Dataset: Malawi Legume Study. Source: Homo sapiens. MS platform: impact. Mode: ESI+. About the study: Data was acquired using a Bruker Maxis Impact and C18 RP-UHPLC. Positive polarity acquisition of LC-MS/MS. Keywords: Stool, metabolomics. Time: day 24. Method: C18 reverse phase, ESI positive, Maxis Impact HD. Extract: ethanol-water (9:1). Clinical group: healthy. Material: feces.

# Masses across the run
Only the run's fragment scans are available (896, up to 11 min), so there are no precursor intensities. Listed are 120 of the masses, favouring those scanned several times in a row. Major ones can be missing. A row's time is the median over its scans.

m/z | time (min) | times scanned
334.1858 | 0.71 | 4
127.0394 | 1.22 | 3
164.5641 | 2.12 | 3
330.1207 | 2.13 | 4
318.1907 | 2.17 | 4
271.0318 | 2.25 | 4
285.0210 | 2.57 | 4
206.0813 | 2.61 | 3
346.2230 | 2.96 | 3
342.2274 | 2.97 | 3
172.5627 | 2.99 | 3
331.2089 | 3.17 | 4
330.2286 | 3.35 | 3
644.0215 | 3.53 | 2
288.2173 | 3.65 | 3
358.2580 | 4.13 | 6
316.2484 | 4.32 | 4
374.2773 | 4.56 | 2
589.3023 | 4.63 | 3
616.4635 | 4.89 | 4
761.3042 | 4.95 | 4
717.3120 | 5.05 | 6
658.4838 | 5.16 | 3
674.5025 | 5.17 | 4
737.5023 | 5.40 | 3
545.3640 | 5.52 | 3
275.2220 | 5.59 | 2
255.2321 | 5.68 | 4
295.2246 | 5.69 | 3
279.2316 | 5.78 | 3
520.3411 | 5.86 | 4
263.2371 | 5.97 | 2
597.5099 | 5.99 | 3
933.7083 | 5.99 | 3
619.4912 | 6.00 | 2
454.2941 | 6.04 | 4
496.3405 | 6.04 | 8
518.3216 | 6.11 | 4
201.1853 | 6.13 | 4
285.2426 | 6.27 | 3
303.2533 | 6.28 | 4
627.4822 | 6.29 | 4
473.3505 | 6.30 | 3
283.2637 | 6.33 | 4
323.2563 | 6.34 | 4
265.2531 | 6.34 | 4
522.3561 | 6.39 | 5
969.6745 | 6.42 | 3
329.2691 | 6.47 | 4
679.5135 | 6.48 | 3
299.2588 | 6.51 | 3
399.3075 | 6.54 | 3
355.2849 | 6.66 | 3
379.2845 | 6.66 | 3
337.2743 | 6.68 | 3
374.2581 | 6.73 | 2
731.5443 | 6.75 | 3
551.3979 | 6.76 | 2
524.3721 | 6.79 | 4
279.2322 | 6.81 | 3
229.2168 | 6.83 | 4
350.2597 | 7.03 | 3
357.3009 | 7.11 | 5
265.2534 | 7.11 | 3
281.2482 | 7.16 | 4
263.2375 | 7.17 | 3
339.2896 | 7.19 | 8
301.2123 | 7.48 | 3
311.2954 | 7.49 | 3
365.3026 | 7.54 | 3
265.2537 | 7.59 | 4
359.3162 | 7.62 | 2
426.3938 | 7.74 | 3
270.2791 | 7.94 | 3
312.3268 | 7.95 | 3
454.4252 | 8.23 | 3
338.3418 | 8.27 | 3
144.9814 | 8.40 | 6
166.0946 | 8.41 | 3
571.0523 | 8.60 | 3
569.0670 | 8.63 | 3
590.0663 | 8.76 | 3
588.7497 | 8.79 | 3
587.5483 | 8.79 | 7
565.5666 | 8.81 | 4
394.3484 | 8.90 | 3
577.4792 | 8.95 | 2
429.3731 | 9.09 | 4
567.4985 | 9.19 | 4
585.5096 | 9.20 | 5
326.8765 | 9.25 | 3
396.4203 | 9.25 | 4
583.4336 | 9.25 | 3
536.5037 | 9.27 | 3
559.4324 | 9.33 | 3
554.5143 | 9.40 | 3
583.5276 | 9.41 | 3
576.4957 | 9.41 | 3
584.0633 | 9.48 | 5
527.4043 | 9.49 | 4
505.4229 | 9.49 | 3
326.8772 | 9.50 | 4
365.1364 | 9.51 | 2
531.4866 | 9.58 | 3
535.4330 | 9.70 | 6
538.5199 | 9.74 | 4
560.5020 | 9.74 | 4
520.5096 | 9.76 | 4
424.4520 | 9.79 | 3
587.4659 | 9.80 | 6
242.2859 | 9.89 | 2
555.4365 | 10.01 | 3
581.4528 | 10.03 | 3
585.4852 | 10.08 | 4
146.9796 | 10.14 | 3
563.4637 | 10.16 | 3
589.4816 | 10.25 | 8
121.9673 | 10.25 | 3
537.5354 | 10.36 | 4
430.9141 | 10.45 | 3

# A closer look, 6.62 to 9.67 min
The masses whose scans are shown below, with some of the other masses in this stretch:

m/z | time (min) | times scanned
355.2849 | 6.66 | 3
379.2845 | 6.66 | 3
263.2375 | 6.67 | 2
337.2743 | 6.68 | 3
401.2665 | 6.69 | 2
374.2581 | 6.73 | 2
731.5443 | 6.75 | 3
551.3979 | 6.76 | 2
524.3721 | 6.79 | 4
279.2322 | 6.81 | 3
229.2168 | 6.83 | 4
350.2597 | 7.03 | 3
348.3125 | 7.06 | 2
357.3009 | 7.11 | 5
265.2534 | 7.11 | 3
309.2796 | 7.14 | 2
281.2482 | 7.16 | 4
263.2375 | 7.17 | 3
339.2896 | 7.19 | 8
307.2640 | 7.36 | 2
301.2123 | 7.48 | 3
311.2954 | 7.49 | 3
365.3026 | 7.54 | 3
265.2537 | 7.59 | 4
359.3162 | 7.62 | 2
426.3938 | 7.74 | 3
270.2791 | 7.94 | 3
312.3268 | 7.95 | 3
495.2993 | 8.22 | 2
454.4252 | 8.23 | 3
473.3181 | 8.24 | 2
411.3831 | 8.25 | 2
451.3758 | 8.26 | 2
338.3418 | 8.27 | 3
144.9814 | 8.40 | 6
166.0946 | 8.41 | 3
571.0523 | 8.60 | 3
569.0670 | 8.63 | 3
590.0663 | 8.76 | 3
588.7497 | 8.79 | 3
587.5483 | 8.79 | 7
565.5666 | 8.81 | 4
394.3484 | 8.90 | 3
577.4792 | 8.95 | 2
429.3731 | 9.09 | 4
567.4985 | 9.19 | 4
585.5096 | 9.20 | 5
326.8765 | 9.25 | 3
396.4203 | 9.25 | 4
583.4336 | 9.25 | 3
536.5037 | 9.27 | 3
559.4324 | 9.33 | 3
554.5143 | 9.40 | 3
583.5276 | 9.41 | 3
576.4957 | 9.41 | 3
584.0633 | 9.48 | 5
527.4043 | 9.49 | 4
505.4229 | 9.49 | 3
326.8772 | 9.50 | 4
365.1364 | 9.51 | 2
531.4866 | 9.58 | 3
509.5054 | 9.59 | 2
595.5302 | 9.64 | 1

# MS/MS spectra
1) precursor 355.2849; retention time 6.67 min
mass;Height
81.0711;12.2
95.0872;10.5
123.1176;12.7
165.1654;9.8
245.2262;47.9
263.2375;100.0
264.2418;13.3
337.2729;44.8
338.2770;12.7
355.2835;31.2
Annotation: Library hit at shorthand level: MG 18:2 | C21H38O4 | [M+H]+.
Peak formulas, by exact mass:
  355.2835: C21H39O4+ (precursor)
  263.2375: C18H31O+ loss of C3H8O3
  245.2262: C18H29+
  123.1176: C9H15+
  81.0711: C6H9+

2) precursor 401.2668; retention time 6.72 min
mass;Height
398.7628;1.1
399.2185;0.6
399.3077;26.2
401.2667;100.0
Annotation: Ion formula C23H38NaO4+; adduct and structure open. This ion alone may not settle the call.

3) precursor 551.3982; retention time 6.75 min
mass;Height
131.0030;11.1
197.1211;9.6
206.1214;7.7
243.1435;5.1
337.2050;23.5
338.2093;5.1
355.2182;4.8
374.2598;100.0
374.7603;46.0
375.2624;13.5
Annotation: Best ion formula, uncertain: C31H56N2O4P+. This ion alone may not settle the call. Confidence 0.71.

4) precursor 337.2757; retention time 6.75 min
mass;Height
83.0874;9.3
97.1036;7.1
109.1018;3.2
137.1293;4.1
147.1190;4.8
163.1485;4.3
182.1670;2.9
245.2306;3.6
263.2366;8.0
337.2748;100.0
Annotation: Comes out with scan 1, and together they fit one molecule, C21H38O4, as [M+H]+ there and [M+H-H2O]+ here. So this ion is probably C21H37O3+.

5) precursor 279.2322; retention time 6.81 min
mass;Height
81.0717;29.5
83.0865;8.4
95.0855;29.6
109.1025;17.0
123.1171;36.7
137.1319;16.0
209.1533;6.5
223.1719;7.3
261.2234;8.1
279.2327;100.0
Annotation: Ion formula C18H31O2+; adduct and structure open. A better scan would help confirm this. Confidence 0.97.
Peak formulas, by exact mass:
  279.2327: C18H31O2+ (precursor)
  261.2234: C18H29O+ loss of H2O
  123.1171: C9H15+
  109.1025: C8H13+
  95.0855: C7H11+
  83.0865: C6H11+

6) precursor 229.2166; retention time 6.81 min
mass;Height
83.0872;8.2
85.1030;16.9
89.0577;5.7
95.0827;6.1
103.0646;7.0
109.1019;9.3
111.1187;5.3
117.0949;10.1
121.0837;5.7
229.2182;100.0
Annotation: Likely formula C14H28O2 ([M+H]+, ion C14H29O2+).

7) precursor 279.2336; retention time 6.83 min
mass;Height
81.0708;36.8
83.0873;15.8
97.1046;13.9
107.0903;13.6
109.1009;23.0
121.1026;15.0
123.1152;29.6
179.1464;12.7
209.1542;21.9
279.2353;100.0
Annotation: Fragments with one fitting formula: 109.1009 C8H13+, 81.0708 C6H9+.

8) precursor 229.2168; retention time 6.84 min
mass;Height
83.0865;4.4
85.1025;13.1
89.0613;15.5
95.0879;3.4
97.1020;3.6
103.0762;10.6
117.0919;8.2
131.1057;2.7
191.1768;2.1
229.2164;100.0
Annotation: Ion formula C14H29O2+; adduct and structure open. A better scan would help confirm this. Confidence 0.97.
Peak formulas, by exact mass:
  229.2164: C14H29O2+ (precursor)
  117.0919: C6H13O2+
  103.0762: C5H11O2+
  97.1020: C7H13+
  85.1025: C6H13+
  83.0865: C6H11+

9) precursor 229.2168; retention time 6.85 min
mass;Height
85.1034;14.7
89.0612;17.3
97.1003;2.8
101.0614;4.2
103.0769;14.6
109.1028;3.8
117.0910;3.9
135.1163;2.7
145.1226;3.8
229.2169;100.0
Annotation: Ion formula C14H29O2+; adduct and structure open. A better scan would help confirm this.

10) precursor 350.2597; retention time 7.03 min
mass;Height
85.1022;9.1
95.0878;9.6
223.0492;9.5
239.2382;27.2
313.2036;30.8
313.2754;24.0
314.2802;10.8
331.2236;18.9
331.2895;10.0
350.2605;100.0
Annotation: Fragments with one fitting formula: 85.1022 C6H13+.

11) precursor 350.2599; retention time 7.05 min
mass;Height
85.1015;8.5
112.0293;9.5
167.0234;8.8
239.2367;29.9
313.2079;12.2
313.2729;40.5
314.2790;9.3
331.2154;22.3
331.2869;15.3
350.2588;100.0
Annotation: Fragments with one fitting formula: 85.1015 C6H13+.

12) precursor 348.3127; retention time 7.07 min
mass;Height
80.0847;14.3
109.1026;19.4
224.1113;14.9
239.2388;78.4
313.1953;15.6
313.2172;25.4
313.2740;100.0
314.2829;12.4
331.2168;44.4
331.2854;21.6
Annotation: Tentatively the lipid MG 16:0 (C19H38O4, [M+NH4]+). Confidence 0.58.
Peak formulas, by exact mass:
  331.2854: C19H39O4+ loss of NH3
  313.2740: C19H37O3+ loss of H2O + NH3
  239.2388: C16H31O+
  109.1026: C8H13+

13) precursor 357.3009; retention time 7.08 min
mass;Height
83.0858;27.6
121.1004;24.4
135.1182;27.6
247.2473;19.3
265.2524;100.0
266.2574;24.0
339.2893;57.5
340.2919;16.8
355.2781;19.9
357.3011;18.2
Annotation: Likely formula C21H40O4 ([M+H]+, ion C21H41O4+). A better scan would help confirm this. Confidence 0.91.
Peak formulas, by exact mass:
  357.3011: C21H41O4+ (precursor)
  339.2893: C21H39O3+ loss of H2O
  265.2524: C18H33O+ loss of C3H8O3
  135.1182: C10H15+
  83.0858: C6H11+

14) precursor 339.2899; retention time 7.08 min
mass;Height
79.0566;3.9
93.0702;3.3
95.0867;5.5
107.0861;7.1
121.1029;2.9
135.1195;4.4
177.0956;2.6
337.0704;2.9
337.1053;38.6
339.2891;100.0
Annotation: Elutes with scan 13, and the two masses fit one molecule, C21H40O4, as [M+H]+ there and [M+H-H2O]+ here. That would make the ion C21H39O3+.

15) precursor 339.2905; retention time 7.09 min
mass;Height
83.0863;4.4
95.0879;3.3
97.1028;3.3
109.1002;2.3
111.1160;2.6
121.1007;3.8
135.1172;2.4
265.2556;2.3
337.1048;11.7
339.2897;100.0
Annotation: Elutes with scan 13, and together they fit one molecule, C21H40O4, as [M+H]+ there and [M+H-H2O]+ here. So this ion is probably C21H39O3+.

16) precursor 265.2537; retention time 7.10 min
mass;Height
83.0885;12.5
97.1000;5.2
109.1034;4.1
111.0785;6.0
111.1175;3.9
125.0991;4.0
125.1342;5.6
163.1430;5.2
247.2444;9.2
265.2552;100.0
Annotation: Precursor loses H2O to 247.2444. Fragments with one fitting formula: 111.1175 C8H15+.

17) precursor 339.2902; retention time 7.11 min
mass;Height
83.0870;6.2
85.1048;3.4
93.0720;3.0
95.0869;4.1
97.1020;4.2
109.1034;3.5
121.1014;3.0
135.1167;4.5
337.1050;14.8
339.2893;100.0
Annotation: Appears at about the same time as scan 13, and the two masses fit one molecule, C21H40O4, as [M+H]+ there and [M+H-H2O]+ here. The ion is then C21H39O3+.

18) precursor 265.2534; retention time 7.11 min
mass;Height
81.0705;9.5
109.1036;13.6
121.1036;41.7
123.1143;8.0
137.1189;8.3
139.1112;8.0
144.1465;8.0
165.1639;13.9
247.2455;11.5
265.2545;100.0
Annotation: Ion formula C18H33O+; adduct and structure open.

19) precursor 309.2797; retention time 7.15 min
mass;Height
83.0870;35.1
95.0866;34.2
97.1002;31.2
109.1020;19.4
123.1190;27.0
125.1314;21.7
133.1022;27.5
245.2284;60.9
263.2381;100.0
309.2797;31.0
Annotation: Likely formula C20H36O2 ([M+H]+, ion C20H37O2+). A better scan would help confirm this. Confidence 0.85.
Peak formulas, by exact mass:
  309.2797: C20H37O2+ (precursor)
  263.2381: C18H31O+ loss of C2H6O
  245.2284: C18H29+
  133.1022: C10H13+
  109.1020: C8H13+
  95.0866: C7H11+

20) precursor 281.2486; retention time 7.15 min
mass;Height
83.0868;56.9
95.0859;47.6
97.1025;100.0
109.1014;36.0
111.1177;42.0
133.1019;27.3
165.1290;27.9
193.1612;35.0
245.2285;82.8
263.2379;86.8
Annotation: Ion formula C18H33O2+; adduct and structure open. A better scan would help confirm this. Confidence 0.98.
Peak formulas, by exact mass:
  263.2379: C18H31O+ loss of H2O
  245.2285: C18H29+ loss of 2 H2O
  165.1290: C11H17O+
  133.1019: C10H13+
  111.1177: C8H15+
  109.1014: C8H13+
  97.1025: C7H13+
  95.0859: C7H11+
  83.0868: C6H11+

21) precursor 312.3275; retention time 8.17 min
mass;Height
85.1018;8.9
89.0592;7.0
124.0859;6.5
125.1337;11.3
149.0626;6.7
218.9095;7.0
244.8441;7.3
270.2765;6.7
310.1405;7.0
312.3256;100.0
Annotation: Best ion formula, uncertain: C20H42NO+. A better scan would help confirm this.

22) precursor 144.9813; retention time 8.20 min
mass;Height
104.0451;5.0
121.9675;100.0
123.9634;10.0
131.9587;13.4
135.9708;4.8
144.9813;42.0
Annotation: Likely inorganic or metal-containing ion. Confidence 0.80.

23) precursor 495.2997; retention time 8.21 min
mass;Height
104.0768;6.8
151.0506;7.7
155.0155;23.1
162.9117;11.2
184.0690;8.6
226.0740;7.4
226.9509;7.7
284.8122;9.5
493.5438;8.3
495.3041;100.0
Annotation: Ion formula C29H45NaO3P+; adduct and structure open. This ion alone may not settle the call.

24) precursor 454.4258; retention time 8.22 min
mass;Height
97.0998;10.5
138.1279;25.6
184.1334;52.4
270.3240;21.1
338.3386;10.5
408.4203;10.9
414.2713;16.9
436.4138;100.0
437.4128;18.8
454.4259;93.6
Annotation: Best ion formula, uncertain: C28H56NO3+.

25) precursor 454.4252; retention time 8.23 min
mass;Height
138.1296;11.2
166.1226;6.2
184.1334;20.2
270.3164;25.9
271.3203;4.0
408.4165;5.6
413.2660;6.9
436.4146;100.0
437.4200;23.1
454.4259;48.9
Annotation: Ion formula C28H56NO3+; adduct and structure open. A better scan would help confirm this. Confidence 0.97.
Ranked candidates for C28H55NO3 [M+H]+:
  10-(octadecylamino)-10-oxodecanoic acid, CCCCCCCCCCCCCCCCCCNC(=O)CCCCCCCCC(=O)O (0.29)
  not listed (0.71)
Peak formulas, by exact mass:
  454.4259: C28H56NO3+ (precursor)
  436.4146: C28H54NO2+ loss of H2O
  270.3164: C18H40N+
  184.1334: C10H18NO2+
  166.1226: C10H16NO+

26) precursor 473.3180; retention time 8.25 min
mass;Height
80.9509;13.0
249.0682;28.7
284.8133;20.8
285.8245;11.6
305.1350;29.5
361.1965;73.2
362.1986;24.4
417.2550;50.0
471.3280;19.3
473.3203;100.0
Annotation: Ion formula C29H46O3P+; adduct and structure open. A better scan would help confirm this.

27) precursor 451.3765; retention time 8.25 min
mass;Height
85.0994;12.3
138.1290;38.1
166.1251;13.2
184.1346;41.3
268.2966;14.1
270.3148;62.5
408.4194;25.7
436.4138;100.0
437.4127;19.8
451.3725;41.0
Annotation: Ion formula C26H52NaO4+; adduct and structure open. This ion alone may not settle the call. Much of the strong signal is not assigned to this ion.

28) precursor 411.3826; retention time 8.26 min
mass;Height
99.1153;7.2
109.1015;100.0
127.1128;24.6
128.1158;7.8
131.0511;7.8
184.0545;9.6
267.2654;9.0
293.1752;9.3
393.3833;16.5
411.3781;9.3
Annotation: Likely formula C26H50O3 ([M+H]+, ion C26H51O3+). A better scan would help confirm this. Confidence 0.73.
Peak formulas, by exact mass:
  127.1128: C8H15O+
  109.1015: C8H13+

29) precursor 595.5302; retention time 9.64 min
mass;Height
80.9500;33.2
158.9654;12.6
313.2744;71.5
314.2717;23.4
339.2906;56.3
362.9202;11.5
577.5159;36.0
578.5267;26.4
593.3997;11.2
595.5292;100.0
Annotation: Best ion formula, uncertain: C37H71O5+.

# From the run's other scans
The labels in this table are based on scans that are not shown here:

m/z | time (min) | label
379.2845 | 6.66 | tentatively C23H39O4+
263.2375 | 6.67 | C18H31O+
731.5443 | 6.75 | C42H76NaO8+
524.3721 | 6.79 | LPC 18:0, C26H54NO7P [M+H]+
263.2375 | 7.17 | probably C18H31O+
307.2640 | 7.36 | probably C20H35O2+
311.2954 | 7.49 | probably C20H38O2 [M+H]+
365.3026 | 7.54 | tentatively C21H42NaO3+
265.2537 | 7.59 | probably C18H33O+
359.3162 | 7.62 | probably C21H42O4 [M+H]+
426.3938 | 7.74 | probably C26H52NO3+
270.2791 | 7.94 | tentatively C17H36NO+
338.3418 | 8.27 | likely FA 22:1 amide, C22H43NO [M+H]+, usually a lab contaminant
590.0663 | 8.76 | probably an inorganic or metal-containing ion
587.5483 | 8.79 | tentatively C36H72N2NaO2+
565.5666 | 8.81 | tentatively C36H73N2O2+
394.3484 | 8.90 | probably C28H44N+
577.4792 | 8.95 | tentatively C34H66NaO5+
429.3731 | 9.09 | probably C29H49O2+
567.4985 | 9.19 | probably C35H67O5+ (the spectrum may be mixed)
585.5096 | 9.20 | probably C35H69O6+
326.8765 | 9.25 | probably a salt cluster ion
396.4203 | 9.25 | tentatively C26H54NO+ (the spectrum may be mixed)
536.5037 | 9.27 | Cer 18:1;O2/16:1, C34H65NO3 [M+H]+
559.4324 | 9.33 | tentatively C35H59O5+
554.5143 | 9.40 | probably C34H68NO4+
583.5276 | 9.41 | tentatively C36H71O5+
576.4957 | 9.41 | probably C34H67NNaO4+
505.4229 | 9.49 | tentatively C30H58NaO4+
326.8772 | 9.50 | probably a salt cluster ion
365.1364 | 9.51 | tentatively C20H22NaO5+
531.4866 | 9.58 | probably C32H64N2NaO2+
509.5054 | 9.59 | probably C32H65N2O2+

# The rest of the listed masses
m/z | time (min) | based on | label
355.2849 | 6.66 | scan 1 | putatively MG 18:2, C21H38O4 [M+H]+
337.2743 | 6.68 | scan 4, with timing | probably [M+H-H2O]+ of the molecule that gives 355.2849 (putatively MG 18:2)
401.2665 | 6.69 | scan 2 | probably C23H38NaO4+
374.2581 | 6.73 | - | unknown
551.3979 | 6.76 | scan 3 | tentatively C31H56N2O4P+
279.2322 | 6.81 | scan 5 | probably C18H31O2+
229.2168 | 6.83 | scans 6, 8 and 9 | probably C14H28O2 [M+H]+
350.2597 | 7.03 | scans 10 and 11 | unknown
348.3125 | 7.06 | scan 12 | tentatively MG 16:0, C19H38O4 [M+NH4]+
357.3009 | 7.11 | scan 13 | probably C21H40O4 [M+H]+
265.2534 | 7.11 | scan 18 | probably C18H33O+
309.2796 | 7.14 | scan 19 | probably C20H36O2 [M+H]+
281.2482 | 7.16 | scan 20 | probably C18H33O2+
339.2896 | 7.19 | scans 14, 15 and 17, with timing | probably [M+H-H2O]+ of the molecule that gives 357.3009 (C21H40O4)
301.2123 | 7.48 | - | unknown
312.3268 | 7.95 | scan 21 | tentatively C20H42NO+
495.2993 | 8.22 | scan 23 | probably C29H45NaO3P+
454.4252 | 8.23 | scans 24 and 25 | tentatively C28H56NO3+
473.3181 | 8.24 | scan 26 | probably C29H46O3P+
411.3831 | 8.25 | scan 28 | probably C26H50O3 [M+H]+
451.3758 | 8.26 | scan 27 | probably C26H52NaO4+ (the spectrum may be mixed)
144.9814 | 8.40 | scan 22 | probably an inorganic or metal-containing ion
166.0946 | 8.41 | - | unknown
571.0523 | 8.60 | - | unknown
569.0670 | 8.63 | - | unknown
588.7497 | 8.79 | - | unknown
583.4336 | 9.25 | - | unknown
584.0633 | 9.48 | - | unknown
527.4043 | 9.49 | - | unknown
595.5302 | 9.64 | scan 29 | tentatively C37H71O5+

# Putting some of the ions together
- At 6.66 min, 2 masses probably come from one molecule, putatively MG 18:2 (C21H38O4): 355.2849 [M+H]+ and 337.2743 [M+H-H2O]+.
- At 7.11 min, 2 masses probably come from one molecule, C21H40O4: 357.3009 [M+H]+ and 339.2896 [M+H-H2O]+.